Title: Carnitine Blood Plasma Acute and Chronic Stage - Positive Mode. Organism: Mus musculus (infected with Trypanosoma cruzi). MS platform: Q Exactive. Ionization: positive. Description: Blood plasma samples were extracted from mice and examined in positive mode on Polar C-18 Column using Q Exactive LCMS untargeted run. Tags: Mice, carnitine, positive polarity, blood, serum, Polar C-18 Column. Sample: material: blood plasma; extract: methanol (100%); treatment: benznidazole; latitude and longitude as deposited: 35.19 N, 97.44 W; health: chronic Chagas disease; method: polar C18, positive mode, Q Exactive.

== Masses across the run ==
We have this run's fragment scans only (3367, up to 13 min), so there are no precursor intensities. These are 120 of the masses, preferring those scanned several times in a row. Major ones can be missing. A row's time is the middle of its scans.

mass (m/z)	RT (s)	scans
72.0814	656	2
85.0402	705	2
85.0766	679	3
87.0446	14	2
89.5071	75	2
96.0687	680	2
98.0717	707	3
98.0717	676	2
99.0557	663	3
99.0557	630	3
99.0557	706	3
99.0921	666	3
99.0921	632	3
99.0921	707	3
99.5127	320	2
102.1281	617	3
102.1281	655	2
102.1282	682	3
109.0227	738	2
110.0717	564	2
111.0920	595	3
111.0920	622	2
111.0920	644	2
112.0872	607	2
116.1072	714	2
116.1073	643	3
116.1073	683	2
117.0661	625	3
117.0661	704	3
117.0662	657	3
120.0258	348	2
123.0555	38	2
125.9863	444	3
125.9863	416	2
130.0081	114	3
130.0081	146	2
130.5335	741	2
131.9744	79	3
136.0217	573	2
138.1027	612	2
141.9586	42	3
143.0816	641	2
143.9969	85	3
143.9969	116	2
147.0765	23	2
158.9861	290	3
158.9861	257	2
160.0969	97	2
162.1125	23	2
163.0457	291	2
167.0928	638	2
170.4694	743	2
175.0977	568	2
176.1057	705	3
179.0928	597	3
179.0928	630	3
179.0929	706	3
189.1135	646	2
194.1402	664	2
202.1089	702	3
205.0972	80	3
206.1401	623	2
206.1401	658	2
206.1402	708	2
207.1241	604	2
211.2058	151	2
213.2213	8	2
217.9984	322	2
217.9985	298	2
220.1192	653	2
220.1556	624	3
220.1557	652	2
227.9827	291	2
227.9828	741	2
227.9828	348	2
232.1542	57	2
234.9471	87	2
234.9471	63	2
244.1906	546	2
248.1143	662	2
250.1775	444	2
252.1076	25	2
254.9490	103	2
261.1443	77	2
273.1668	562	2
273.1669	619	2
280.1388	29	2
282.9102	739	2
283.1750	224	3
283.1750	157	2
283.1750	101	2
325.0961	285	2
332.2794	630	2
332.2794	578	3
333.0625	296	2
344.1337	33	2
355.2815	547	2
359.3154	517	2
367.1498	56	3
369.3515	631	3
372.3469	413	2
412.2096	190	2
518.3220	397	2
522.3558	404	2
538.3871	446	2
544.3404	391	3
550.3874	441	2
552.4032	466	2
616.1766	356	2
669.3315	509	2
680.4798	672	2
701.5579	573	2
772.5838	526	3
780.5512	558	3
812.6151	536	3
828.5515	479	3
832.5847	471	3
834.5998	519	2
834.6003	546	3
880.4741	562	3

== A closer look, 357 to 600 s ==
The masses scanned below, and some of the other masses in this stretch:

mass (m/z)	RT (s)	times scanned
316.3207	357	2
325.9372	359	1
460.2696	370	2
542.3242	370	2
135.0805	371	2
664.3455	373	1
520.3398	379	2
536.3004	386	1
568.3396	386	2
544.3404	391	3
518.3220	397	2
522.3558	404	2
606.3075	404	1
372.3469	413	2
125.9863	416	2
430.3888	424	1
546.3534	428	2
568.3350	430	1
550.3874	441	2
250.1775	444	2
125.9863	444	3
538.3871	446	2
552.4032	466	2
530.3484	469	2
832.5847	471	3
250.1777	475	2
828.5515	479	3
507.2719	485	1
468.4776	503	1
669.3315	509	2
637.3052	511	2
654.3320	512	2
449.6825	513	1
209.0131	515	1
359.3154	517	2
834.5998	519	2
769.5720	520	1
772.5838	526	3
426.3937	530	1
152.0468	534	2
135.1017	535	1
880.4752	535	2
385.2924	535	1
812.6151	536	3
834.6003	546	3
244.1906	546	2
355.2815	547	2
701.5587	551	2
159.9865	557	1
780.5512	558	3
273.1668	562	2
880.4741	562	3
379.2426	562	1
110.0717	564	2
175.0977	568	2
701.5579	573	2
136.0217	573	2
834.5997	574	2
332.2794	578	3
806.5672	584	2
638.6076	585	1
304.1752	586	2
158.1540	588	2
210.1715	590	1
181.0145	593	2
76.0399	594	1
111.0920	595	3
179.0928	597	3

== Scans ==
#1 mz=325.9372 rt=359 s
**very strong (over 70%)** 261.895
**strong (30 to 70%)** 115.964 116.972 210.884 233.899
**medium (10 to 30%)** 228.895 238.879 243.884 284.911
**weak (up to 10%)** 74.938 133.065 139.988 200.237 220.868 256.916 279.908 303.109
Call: Reads as inorganic or metal-containing ion. Confidence 0.80.

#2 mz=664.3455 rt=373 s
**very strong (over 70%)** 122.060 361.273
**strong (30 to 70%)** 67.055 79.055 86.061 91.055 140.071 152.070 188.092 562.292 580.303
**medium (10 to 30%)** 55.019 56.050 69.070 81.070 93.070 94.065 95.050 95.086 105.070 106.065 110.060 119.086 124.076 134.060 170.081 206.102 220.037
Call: C31H55NO12P+; most likely C31H54NO12P as [M+H]+. No structure assigned. Confidence 0.92.
Chance of each structure for C31H54NO12P [M+H]+:
- CCCCCC=CCC=CCC=CCC=CCCCC(=O)OC(CO)COP(=O)(O)OCCNCC1(O)OCC(O)C(O)C1O (in silico) 14%
- CCCCCC=CCC=CCC=CCC=CCCCC(=O)OCC(O)COP(=O)(O)OCCNCC1(O)OCC(O)C(O)C1O (in silico) 8%
- not listed 78%
Peak formulas, by exact mass:
- 562.292: C27H47O10P+•
- 220.037: C7H11NO5P+
- 188.092: C8H14NO4+
- 170.081: C8H12NO3+
- 152.070: C8H10NO2+
- 140.071: C7H10NO2+
- 134.060: C8H8NO+
- 124.076: C7H10NO+
- 122.060: C7H8NO+
- 119.086: C9H11+
- 110.060: C6H8NO+
- 106.065: C7H8N+
- 105.070: C8H9+
- 95.086: C7H11+
- 95.050: C6H7O+
- 94.065: C6H8N+
- 93.070: C7H9+
- 91.055: C7H7+
- 86.061: C4H8NO+
- 81.070: C6H9+
- 79.055: C6H7+
- 69.070: C5H9+
- 67.055: C5H7+
- 56.050: C3H6N+
- 55.019: C3H3O+

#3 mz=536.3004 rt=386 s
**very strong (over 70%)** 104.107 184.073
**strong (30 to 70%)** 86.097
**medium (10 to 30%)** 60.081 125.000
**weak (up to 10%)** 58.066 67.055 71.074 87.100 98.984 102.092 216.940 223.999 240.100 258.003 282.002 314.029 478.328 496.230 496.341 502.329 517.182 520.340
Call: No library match. Formula candidates: C25H47NO9P+, score 0.13. Low-mass fragments fit 104.107 C5H14NO+, 102.092 C5H12NO+, 86.097 C5H12N+, 60.081 C3H10N+. Commonly read as 104.107 (choline), though other structures fit.

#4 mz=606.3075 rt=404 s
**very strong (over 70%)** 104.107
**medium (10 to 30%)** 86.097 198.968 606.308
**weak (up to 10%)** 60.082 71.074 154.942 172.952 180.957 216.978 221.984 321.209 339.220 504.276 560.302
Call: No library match. Formula candidates: C30H49NNaO8S+, score 0.28. Low-mass fragments fit 104.107 C5H14NO+, 86.097 C5H12N+, 60.082 C3H10N+. Commonly read as 104.107 (choline), though other structures fit.

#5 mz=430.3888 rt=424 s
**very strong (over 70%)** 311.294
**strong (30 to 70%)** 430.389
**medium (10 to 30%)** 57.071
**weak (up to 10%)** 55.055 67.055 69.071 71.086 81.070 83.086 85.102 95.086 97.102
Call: Composition C25H52NO4+; not identified further.

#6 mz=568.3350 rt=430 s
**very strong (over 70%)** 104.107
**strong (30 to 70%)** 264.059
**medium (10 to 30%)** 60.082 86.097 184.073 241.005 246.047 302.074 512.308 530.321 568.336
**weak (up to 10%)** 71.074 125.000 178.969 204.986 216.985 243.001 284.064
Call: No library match. No formula scored well. Low-mass fragments fit 104.107 C5H14NO+, 86.097 C5H12N+, 60.082 C3H10N+. Commonly read as 104.107 (choline), though other structures fit.

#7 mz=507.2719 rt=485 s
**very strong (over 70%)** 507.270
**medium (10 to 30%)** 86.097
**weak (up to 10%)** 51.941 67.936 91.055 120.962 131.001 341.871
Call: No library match. No formula scored well. Low-mass fragments fit 91.055 C7H7+, 86.097 C5H12N+. Commonly read as 91.055 (benzyl or tropylium), 86.097 (leucine or isoleucine immonium), though other structures fit.

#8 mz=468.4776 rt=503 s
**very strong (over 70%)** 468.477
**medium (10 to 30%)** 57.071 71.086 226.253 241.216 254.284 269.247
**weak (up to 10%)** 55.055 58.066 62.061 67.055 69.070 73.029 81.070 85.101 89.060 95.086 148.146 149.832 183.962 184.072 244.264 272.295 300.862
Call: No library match. No formula scored well. Low-mass fragments fit 95.086 C7H11+, 89.060 C4H9O2+, 85.101 C6H13+, 81.070 C6H9+, 73.029 C3H5O2+, 71.086 C5H11+, 69.070 C5H9+, 67.055 C5H7+, 62.061 C2H8NO+, 58.066 C3H8N+, 57.071 C4H9+, 55.055 C4H7+.

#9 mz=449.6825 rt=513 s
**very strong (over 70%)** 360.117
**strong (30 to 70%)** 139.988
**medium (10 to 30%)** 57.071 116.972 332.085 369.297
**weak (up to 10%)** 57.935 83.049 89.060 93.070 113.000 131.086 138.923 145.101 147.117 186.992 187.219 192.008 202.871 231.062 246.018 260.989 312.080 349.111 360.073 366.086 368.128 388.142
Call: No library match. No formula scored well. Low-mass fragments fit 147.117 C11H15+, 89.060 C4H9O2+, 83.049 C5H7O+, 57.071 C4H9+.

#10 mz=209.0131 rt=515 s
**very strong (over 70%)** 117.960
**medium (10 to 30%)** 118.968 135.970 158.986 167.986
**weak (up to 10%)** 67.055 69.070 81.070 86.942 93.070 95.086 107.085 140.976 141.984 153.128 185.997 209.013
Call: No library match. No formula scored well.

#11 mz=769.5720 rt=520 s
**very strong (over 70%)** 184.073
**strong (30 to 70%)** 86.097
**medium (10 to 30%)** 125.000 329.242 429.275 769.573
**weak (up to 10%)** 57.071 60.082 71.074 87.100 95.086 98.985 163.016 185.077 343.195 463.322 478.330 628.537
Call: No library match. No formula scored well. Low-mass fragments fit 86.097 C5H12N+, 60.082 C3H10N+.

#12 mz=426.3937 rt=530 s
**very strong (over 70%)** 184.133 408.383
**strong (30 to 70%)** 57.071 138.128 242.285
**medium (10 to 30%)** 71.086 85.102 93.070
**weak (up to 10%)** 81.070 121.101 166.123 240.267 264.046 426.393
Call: C26H52NO3+; most likely C26H51NO3 as [M+H]+. No structure assigned. Confidence 0.88. Likely class: Fatty Acyls.
Chance of each structure for C26H51NO3 [M+H]+:
- CCCCCCCCCCCCCCCCNC(=O)CCCCCCCCC(=O)O (in silico) 20%
- not listed 80%
Peak formulas, by exact mass:
- 426.393: precursor
- 242.285: C16H36N+
- 184.133: C10H18NO2+
- 166.123: C10H16NO+
- 138.128: C9H16N+
- 121.101: C9H13+
- 93.070: C7H9+
- 85.102: C6H13+
- 81.070: C6H9+
- 71.086: C5H11+
- 57.071: C4H9+

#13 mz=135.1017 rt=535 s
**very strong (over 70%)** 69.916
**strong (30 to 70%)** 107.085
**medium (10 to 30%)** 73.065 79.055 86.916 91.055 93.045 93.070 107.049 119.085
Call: Ion formula probably C6H15O3+.

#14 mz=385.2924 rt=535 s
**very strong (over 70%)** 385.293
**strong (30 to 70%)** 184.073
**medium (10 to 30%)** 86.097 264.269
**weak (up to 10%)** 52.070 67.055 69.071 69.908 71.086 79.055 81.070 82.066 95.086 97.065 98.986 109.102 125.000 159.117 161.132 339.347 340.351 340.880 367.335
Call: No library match. No formula scored well. Low-mass fragments fit 159.117 C12H15+, 109.102 C8H13+, 97.065 C6H9O+, 95.086 C7H11+, 86.097 C5H12N+, 82.066 C5H8N+, 81.070 C6H9+, 71.086 C5H11+, 69.071 C5H9+, 67.055 C5H7+.

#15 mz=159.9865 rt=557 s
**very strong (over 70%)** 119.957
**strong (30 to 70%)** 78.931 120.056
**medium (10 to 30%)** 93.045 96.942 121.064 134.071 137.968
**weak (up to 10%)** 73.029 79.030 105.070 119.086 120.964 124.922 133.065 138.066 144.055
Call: Reads as inorganic or metal-containing ion. Confidence 0.80.

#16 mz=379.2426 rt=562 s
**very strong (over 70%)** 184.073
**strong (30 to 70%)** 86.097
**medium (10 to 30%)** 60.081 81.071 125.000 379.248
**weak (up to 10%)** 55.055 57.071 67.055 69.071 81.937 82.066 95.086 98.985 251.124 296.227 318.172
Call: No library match. No formula scored well. Low-mass fragments fit 86.097 C5H12N+, 81.071 C6H9+, 60.081 C3H10N+.

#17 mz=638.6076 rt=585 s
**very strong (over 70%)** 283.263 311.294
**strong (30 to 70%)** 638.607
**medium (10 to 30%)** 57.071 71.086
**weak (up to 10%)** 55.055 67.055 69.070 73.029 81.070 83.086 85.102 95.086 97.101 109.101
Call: Composition C40H80NO4+; not identified further.

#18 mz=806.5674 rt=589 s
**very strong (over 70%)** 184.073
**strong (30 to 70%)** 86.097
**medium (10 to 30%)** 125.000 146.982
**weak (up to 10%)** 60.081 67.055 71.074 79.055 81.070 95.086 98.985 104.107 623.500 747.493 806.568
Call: Probably PC 38:6, C46H80NO8P, as [M+H]+. Confidence 0.81.
Peak formulas, by exact mass:
- 806.568: precursor
- 184.073: C5H15NO4P+
- 125.000: C2H6O4P+
- 86.097: C5H12N+
- 81.070: C6H9+
- 67.055: C5H7+
- 60.081: C3H10N+

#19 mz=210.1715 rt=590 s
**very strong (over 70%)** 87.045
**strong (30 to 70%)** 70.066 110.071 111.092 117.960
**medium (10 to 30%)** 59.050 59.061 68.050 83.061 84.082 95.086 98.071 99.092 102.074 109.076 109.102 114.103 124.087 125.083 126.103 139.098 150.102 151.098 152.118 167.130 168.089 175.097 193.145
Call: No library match. No formula scored well. Mass differences fit NH3 to 193.145, C3H9N to 151.098. Low-mass fragments fit 167.130 C8H15N4+, 152.118 C8H14N3+, 139.098 C6H11N4+, 126.103 C6H12N3+, 125.083 C5H9N4+, 124.087 C6H10N3+, 114.103 C5H12N3+, 111.092 C6H11N2+, 110.071 C5H8N3+, 109.076 C6H9N2+, 99.092 C5H11N2+, 98.071 C4H8N3+, 83.061 C4H7N2+, 59.061 C2H7N2+. Commonly read as 110.071 (histidine immonium), though other structures fit.

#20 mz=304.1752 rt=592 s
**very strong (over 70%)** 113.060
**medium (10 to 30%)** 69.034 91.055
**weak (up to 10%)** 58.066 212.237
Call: Likely C=C(C)C(=O)OCCOCCOCCOC(=O)C(=C)C (C14H22O6, [M+NH4]+). Confidence 0.75. Likely class: Carboxylic acids and derivatives.
Chance of each structure for C14H22O6 [M+NH4]+:
- C=C(C)C(=O)OCCOCCOCCOC(=O)C(=C)C 75%
- not listed 25%
Peak formulas, by exact mass:
- 113.060: C6H9O2+
- 91.055: C7H7+
- 69.034: C4H5O+

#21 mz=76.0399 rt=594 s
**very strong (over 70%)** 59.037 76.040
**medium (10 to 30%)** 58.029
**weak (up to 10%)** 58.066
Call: Ion formula probably C2H6NO2+. Confidence 0.67.
Chance of each structure for C2H5NO2 [M+H]+:
- N,N-dihydroxyethenamine, C=CN(O)O 11%
- Glycine, NCC(=O)O 8%
- Nitroethane, CC[N+](=O)[O-] 6%
- 2-hydroxyacetamide, NC(=O)CO 5%
- Acetohydroxamic acid, CC(=O)NO 4%
- not listed 66%
Peak formulas, by exact mass:
- 76.040: precursor
- 58.029: C2H4NO+ loss of H2O

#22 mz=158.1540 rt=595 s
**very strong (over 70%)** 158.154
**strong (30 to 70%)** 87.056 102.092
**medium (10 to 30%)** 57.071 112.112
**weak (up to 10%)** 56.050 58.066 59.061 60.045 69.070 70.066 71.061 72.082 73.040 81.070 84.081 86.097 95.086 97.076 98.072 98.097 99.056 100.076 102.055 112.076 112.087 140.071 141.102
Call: C9H20NO+; most likely C9H19NO as [M+H]+. No structure assigned. Confidence 0.91.
Peak formulas, by exact mass:
- 158.154: precursor
- 112.112: C7H14N+ loss of C2H6O
- 102.092: C5H12NO+ loss of C4H8
- 100.076: C5H10NO+ loss of C4H10
- 86.097: C5H12N+ loss of C4H8O
- 70.066: C4H8N+ loss of C5H12O
- 58.066: C3H8N+
- 57.071: C4H9+
- 56.050: C3H6N+

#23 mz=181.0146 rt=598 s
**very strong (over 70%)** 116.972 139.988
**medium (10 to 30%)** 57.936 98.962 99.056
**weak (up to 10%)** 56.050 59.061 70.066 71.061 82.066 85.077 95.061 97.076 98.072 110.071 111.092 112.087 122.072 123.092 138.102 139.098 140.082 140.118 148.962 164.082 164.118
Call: Reads as inorganic or metal-containing ion. Confidence 0.80.

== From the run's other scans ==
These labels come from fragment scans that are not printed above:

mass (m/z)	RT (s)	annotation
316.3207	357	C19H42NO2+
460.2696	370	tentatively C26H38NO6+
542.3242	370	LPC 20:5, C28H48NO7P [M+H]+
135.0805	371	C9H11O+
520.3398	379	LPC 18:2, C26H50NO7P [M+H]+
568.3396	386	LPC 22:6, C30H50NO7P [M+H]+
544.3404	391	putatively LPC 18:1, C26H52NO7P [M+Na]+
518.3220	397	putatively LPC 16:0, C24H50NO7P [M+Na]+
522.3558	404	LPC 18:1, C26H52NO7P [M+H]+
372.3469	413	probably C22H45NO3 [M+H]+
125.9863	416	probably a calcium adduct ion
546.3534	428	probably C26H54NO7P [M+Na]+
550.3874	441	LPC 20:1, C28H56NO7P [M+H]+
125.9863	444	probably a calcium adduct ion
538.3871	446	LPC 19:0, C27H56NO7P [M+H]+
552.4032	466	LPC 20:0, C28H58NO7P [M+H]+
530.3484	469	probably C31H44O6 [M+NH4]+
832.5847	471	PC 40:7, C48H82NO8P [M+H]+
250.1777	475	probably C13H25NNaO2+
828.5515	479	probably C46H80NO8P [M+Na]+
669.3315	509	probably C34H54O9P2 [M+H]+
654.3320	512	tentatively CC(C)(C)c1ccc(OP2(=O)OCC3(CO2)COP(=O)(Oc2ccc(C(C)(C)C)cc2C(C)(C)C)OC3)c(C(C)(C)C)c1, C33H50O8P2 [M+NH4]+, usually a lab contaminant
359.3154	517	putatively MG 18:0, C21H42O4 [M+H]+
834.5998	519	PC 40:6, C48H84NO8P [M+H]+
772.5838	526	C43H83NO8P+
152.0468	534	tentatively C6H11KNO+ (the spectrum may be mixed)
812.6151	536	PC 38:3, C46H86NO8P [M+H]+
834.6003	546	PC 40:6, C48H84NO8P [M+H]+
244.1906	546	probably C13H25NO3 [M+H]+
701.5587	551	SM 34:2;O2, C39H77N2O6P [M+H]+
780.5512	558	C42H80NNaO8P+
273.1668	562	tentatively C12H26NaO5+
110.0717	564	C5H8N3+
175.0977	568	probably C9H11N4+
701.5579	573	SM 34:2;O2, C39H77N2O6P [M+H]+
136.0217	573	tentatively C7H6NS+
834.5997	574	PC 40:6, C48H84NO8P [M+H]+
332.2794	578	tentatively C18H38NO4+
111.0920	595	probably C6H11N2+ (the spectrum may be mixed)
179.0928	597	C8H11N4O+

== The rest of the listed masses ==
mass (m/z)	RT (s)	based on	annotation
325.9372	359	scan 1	probably an inorganic or metal-containing ion
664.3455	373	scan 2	probably C31H54NO12P [M+H]+
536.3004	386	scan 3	unassigned
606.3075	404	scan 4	unassigned
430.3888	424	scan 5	probably C25H52NO4+
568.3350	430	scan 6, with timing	probably [M+2Na-H]+ of the molecule that gives 546.3534 (C26H54NO7P)
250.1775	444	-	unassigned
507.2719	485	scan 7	unassigned
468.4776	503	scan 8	unassigned
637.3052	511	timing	probably [M+H]+ of the molecule that gives 654.3320 (C33H50O8P2), usually a lab contaminant
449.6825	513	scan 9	unassigned
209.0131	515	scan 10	unassigned
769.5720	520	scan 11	unassigned
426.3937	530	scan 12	probably C26H51NO3 [M+H]+
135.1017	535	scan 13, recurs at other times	tentatively C6H15O3+ (perhaps background, or a peak's tail)
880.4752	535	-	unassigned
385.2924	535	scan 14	unassigned
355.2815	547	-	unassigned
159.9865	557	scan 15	probably an inorganic or metal-containing ion
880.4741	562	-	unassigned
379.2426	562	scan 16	unassigned
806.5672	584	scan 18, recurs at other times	likely PC 38:6, C46H80NO8P [M+H]+ (perhaps background, or a peak's tail)
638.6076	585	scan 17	probably C40H80NO4+
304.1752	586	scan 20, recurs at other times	likely C=C(C)C(=O)OCCOCCOCCOC(=O)C(=C)C, C14H22O6 [M+NH4]+, usually a lab contaminant (perhaps background, or a peak's tail)
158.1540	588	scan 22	probably C9H19NO [M+H]+
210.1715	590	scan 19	unassigned
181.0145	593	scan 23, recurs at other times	probably an inorganic or metal-containing ion (perhaps background, or a peak's tail)
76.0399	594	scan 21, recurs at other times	tentatively C2H6NO2+ (perhaps background, or a peak's tail)

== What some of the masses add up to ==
- At 428 s, 2 masses probably come from one molecule, C26H54NO7P: 546.3534 [M+Na]+ and 568.3350 [M+2Na-H]+.
- At 512 s, 2 masses probably come from one molecule, tentatively CC(C)(C)c1ccc(OP2(=O)OCC3(CO2)COP(=O)(Oc2ccc(C(C)(C)C)cc2C(C)(C)C)OC3)c(C(C)(C)C)c1 (C33H50O8P2), usually a lab contaminant: 654.3320 [M+NH4]+ and 637.3052 [M+H]+.